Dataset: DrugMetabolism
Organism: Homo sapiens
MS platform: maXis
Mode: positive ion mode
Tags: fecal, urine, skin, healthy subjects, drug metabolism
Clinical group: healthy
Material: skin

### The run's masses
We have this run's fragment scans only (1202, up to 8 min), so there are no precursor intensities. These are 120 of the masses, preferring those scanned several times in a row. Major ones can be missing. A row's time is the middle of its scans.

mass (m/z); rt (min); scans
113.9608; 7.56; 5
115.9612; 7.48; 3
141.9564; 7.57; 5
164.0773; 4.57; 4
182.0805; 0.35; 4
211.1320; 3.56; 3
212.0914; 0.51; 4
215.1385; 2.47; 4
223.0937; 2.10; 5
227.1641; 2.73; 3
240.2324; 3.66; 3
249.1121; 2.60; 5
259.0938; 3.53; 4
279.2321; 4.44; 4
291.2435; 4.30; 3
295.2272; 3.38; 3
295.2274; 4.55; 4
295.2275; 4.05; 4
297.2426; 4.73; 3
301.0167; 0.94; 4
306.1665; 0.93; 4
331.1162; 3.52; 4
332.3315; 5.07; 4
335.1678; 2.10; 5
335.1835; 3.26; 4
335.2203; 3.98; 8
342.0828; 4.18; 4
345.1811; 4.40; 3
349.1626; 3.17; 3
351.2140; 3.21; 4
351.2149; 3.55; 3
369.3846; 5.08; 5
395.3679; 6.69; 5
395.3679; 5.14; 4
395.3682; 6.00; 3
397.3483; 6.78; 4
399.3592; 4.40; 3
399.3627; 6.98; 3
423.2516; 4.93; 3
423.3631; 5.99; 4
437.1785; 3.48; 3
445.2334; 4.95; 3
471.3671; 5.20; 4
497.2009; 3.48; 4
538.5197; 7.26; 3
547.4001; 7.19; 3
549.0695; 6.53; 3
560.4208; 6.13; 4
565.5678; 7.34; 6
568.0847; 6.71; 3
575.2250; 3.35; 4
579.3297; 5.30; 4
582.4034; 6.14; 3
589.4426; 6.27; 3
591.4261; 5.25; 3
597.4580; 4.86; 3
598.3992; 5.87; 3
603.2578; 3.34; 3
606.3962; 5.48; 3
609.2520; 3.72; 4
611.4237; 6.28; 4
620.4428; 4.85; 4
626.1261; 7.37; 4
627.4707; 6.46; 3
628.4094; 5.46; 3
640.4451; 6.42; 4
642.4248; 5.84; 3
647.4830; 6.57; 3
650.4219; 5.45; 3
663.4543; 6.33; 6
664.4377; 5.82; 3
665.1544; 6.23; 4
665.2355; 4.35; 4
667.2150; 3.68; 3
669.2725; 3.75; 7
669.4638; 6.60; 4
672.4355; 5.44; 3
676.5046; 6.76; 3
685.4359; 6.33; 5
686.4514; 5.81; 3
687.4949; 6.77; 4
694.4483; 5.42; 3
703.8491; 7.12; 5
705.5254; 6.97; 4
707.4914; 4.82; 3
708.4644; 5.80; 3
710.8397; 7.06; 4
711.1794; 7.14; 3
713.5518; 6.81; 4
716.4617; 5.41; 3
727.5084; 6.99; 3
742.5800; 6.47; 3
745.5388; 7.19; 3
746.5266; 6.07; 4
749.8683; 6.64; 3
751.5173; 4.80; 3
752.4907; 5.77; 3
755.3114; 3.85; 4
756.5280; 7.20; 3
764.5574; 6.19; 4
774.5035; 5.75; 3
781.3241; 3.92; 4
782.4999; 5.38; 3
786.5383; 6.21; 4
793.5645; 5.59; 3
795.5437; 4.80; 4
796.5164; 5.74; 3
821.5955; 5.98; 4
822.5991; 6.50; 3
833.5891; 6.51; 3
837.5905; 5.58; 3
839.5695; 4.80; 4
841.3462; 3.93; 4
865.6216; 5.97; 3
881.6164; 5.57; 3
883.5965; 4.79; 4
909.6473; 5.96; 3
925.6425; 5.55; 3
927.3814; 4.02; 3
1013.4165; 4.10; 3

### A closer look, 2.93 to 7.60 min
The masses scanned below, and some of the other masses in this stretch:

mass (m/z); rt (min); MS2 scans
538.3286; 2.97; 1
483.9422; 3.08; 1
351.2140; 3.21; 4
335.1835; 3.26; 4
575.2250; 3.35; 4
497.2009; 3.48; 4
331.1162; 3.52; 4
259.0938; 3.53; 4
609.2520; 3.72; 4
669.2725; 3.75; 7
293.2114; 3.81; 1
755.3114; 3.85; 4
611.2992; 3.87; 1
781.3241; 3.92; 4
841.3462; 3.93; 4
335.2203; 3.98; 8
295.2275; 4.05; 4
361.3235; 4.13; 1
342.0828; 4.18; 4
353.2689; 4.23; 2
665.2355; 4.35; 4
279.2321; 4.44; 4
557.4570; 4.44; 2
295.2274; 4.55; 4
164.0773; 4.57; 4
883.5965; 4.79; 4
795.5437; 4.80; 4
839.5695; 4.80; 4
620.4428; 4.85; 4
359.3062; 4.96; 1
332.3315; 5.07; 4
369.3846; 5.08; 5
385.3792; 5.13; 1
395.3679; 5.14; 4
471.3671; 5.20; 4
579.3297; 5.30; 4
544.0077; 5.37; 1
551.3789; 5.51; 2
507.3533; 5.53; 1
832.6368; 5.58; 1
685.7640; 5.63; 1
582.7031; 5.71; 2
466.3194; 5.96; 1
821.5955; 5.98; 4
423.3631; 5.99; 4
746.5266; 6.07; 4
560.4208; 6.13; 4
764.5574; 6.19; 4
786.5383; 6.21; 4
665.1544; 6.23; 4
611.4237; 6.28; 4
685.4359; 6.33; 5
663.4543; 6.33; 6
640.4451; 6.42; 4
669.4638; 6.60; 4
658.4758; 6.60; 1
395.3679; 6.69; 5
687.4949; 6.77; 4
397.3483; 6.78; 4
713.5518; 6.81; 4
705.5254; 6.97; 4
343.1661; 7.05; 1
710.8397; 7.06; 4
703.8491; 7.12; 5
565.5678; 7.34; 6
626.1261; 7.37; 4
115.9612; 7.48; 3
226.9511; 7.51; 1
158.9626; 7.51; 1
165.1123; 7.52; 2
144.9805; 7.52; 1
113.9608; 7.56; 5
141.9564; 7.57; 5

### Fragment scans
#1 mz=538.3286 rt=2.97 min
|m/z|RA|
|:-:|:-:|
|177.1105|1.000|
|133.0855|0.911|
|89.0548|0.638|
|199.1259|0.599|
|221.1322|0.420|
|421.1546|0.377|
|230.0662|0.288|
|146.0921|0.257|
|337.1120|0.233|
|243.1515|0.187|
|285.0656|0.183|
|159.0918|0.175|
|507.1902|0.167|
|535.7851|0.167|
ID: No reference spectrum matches. No confident formula.

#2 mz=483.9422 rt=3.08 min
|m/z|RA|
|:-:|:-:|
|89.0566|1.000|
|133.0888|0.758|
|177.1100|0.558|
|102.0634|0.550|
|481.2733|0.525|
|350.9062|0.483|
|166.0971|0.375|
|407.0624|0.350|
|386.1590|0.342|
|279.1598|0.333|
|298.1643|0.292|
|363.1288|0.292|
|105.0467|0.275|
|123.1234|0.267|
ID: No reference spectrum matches. No confident formula.

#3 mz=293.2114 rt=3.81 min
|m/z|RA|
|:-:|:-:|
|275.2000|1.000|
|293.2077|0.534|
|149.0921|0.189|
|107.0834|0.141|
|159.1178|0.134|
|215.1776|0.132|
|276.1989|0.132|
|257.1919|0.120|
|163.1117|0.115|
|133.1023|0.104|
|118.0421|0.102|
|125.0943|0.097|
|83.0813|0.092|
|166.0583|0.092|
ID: Composition C18H29O3+; not identified further. Confidence 0.97.
Fragment ions:
  293.2077: precursor
  275.2000: C18H27O2+ (loss of H2O)
  215.1776: C16H23+ (loss of C2H6O3)
  163.1117: C11H15O+ (loss of C7H14O2)
  159.1178: C12H15+ (loss of C6H14O3)
  133.1023: C10H13+ (loss of C8H16O3)
  125.0943: C8H13O+ (loss of C10H16O2)
  107.0834: C8H11+ (loss of C10H18O3)

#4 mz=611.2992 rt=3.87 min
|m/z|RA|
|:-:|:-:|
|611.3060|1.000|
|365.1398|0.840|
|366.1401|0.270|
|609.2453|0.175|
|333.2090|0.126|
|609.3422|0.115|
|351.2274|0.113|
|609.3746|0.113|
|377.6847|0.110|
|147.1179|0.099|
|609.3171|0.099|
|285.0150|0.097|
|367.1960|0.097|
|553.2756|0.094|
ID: Best ion formula, uncertain: C29H48NaO12+. This ion alone may not settle the call.

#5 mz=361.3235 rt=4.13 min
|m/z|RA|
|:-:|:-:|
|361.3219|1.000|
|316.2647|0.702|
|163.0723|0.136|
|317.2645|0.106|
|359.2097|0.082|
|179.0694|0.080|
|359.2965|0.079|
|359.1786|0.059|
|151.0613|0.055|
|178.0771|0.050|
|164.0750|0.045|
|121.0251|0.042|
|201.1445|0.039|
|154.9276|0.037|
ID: Best ion formula, uncertain: C23H41N2O+. This scan alone may not settle the call. Confidence 0.90.
Fragment ions:
  361.3219: precursor
  316.2647: C21H34NO+ (loss of C2H7N)

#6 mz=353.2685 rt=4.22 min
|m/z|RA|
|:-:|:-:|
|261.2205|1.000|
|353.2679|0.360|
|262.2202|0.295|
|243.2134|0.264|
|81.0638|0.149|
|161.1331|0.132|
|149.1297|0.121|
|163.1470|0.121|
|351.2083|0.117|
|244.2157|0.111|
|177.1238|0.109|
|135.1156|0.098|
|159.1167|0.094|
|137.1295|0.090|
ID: Composition C21H37O4+; not identified further. Confidence 0.91. Class: Fatty Acyls.
Fragment ions:
  353.2679: precursor
  261.2205: C18H29O+ (loss of C3H8O3)
  163.1470: C12H19+ (loss of C9H18O4)
  161.1331: C12H17+ (loss of C9H20O4)
  159.1167: C12H15+
  135.1156: C10H15+

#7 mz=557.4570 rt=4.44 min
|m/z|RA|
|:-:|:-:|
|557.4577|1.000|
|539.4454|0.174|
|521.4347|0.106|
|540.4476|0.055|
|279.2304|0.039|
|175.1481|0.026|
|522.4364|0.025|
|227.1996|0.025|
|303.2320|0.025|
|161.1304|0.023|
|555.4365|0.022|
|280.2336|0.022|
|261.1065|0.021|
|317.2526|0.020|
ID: Composition C36H61O4+; not identified further. Confidence 0.98. Class: Fatty Acyls.
Fragment ions:
  557.4577: precursor
  539.4454: C36H59O3+ (loss of H2O)
  521.4347: C36H57O2+ (loss of 2 H2O)
  303.2320: C20H31O2+
  279.2304: C18H31O2+
  227.1996: C14H27O2+
  175.1481: C13H19+
  161.1304: C12H17+

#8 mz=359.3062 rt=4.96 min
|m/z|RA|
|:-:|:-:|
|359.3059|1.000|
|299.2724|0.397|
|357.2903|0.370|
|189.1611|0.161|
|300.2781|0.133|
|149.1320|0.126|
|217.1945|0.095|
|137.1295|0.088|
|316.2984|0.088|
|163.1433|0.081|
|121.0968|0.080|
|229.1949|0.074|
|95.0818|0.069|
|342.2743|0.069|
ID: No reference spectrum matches. Tentative formulas, best first: C23H39N2O+ 0.51. Top candidate: [M+H]+ of C23H38N2O. Under C23H39N2O+: assigned product ions: 342.2743 C23H36NO+, 316.2984 C22H38N+, 299.2724 C22H35+, 229.1949 C17H25+, 217.1945 C16H25+, 189.1611 C14H21+, 149.1320 C11H17+. Neutral losses: HNCO to 316.2984.

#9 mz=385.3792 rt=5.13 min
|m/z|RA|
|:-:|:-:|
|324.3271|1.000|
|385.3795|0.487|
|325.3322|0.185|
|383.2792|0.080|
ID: Likely formula C23H48N2O2 ([M+H]+, ion C23H49N2O2+). Confidence 0.93.
Fragment ions:
  385.3795: precursor
  324.3271: C21H42NO+ (loss of C2H7NO)
Possible structures for C23H48N2O2 [M+H]+ (probability):
  N,N-dimethyl-3-(octadecanoylamino)propan-1-amine oxide, CCCCCCCCCCCCCCCCCC(=O)NCCC[N+](C)(C)[O-], p=0.21
  not listed, p=0.79

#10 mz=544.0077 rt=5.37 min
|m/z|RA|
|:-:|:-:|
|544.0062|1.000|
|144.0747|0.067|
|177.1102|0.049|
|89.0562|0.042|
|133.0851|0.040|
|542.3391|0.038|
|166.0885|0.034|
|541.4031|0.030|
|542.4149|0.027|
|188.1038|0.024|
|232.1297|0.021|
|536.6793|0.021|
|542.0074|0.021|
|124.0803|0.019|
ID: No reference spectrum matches. No confident formula. By mass alone: 144.0747 C5H10N3O2+.

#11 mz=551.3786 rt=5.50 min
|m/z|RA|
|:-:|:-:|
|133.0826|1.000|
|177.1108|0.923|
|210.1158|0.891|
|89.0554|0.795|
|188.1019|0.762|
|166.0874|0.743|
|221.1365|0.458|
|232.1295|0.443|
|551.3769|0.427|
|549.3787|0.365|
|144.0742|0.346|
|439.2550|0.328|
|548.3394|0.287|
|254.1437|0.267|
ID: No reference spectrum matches. No confident formula.

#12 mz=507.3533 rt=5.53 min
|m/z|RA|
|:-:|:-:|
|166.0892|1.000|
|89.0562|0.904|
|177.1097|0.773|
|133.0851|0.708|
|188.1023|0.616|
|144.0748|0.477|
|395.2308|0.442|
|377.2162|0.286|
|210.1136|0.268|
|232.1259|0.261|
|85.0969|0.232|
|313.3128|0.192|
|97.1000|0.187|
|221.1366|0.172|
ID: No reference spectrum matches. No confident formula. By mass alone: 144.0748 C5H10N3O2+, 97.1000 C7H13+.

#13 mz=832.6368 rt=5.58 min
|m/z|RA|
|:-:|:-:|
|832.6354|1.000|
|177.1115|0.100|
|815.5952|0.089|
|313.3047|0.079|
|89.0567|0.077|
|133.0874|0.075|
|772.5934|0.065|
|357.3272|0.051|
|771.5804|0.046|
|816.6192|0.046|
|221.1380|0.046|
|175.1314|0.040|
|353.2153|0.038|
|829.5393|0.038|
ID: Best ion formula, uncertain: C42H90NO14+. This ion alone may not settle the call.

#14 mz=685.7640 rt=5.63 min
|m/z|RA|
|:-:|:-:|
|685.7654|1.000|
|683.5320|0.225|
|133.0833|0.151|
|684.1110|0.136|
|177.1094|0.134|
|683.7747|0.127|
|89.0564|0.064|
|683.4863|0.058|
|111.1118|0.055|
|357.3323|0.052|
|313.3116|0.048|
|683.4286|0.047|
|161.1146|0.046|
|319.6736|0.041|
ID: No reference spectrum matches. No confident formula.

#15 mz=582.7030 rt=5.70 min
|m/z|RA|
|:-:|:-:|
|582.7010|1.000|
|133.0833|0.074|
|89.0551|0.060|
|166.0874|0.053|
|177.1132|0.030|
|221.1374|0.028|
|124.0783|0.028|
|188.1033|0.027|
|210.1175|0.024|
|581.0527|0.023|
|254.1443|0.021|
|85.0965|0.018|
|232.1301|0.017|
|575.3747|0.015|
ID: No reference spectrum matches. No confident formula.

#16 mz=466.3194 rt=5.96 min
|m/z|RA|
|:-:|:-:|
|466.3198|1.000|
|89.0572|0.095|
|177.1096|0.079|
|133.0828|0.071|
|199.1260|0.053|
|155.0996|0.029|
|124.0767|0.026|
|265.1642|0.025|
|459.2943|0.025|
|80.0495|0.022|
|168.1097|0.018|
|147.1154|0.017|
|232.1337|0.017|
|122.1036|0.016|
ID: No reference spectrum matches. No confident formula. By mass alone: 124.0767 C7H10NO+, 80.0495 C5H6N+.

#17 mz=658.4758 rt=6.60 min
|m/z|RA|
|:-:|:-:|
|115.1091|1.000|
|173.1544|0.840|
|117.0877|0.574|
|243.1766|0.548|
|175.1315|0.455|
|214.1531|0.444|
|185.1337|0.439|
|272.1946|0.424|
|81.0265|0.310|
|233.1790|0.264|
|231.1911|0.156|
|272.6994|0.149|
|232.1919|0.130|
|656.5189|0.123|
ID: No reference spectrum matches. No confident formula. By mass alone: 173.1544 C10H21O2+.

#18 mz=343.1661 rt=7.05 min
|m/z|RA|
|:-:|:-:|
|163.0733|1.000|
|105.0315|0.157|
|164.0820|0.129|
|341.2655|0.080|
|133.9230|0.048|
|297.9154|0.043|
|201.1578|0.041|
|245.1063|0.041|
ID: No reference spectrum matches. Tentative formulas, best first: C19H23N2O4+ 0.38.

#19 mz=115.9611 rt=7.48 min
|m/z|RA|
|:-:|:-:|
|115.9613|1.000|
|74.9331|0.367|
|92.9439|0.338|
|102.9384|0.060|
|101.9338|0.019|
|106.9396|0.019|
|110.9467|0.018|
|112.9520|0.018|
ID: Likely inorganic or metal-containing ion. Confidence 0.80.

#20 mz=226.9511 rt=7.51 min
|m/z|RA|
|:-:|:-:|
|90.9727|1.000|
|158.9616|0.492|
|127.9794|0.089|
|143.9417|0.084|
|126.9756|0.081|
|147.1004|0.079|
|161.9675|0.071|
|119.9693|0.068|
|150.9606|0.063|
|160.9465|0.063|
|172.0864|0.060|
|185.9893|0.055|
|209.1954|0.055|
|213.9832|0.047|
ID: Likely salt cluster ion. This scan alone may not settle the call. Confidence 0.95.

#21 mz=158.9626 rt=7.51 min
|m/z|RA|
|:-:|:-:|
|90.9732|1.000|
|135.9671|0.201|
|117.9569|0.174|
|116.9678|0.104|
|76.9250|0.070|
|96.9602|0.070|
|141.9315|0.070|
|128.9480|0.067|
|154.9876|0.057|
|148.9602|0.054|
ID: Likely salt cluster ion. Confidence 0.80.

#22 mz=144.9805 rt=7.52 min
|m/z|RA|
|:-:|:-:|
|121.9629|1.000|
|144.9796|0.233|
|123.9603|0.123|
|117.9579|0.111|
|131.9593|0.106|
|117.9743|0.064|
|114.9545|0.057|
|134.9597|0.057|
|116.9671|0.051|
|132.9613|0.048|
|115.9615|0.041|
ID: Likely inorganic or metal-containing ion. Confidence 0.80.

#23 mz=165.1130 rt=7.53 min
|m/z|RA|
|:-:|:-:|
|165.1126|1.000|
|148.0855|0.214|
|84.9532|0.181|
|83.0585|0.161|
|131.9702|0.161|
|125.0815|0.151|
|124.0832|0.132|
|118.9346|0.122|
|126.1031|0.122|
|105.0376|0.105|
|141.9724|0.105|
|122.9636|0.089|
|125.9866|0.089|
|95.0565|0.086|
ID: Composition C8H13N4+; not identified further. This scan alone may not settle the call.

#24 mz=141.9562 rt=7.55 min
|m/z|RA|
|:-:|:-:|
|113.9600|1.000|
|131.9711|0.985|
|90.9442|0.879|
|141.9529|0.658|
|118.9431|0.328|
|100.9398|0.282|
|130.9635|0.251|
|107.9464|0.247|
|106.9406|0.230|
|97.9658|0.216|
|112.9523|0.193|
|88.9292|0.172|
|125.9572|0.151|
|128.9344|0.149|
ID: Likely inorganic or metal-containing ion. Confidence 0.80.

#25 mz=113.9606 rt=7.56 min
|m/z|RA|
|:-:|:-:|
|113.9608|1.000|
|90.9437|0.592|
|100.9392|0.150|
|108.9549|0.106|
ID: Likely inorganic or metal-containing ion. Confidence 0.80.

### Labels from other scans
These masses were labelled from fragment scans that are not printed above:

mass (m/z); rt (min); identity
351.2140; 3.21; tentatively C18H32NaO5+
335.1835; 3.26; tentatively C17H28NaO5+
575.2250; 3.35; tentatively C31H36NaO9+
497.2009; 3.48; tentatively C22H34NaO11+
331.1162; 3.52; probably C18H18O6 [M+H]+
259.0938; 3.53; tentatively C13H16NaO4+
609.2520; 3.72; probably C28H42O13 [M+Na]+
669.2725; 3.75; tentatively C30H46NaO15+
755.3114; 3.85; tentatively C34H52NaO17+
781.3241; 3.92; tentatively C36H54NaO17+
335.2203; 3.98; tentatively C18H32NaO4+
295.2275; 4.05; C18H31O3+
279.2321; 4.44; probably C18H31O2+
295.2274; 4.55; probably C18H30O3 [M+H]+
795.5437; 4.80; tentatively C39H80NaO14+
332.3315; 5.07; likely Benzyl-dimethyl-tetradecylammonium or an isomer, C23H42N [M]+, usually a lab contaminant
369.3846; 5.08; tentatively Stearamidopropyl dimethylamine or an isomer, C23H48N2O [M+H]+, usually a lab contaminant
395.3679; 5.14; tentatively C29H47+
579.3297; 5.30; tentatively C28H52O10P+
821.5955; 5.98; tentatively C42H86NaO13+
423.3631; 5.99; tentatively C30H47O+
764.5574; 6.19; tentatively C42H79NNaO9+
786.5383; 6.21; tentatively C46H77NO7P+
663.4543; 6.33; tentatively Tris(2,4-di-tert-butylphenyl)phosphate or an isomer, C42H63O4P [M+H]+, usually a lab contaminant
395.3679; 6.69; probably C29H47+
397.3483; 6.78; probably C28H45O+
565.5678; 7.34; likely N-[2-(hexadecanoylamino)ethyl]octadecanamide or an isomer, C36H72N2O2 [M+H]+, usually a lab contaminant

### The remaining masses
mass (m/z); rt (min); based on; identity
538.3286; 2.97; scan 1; no label
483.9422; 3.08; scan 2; no label
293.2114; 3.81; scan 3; C18H29O3+
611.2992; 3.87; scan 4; tentatively C29H48NaO12+
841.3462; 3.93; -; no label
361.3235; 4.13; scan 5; tentatively C23H41N2O+
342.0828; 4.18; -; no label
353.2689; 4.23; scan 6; C21H37O4+
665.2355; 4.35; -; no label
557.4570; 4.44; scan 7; C36H61O4+
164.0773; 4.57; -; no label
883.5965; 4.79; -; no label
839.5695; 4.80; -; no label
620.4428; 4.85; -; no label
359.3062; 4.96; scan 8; no label
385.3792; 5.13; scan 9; probably C23H48N2O2 [M+H]+
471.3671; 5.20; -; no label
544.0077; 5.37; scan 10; no label
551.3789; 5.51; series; probably a PEG-type polymer or detergent, one of a series 44.026 Da apart in neutral mass
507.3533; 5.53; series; probably a PEG-type polymer or detergent, one of a series 44.026 Da apart in neutral mass
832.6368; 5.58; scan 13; tentatively C42H90NO14+
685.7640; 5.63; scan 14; no label
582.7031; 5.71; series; probably a PEG-type polymer or detergent, one of a series 44.026 Da apart in neutral mass
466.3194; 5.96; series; probably a PEG-type polymer or detergent, one of a series 44.026 Da apart in neutral mass
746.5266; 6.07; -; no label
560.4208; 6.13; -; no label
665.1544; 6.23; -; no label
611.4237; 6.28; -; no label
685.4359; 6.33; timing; probably [M+Na]+ of the molecule that gives 663.4543 (tentatively Tris(2,4-di-tert-butylphenyl)phosphate or an isomer), usually a lab contaminant
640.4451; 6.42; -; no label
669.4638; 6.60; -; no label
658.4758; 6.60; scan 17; no label
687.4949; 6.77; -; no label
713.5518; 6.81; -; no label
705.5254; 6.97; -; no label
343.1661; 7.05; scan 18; no label
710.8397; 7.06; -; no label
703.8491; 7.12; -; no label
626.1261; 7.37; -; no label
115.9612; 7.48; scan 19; probably an inorganic or metal-containing ion
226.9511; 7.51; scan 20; probably a salt cluster ion
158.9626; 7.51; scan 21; probably a salt cluster ion
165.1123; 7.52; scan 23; probably C8H13N4+
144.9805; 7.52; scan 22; probably an inorganic or metal-containing ion
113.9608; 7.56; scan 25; probably an inorganic or metal-containing ion
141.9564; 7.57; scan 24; probably an inorganic or metal-containing ion

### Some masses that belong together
- At 6.33 min, 2 masses probably come from one molecule, tentatively Tris(2,4-di-tert-butylphenyl)phosphate or an isomer (C42H63O4P), usually a lab contaminant: 663.4543 [M+H]+ and 685.4359 [M+Na]+.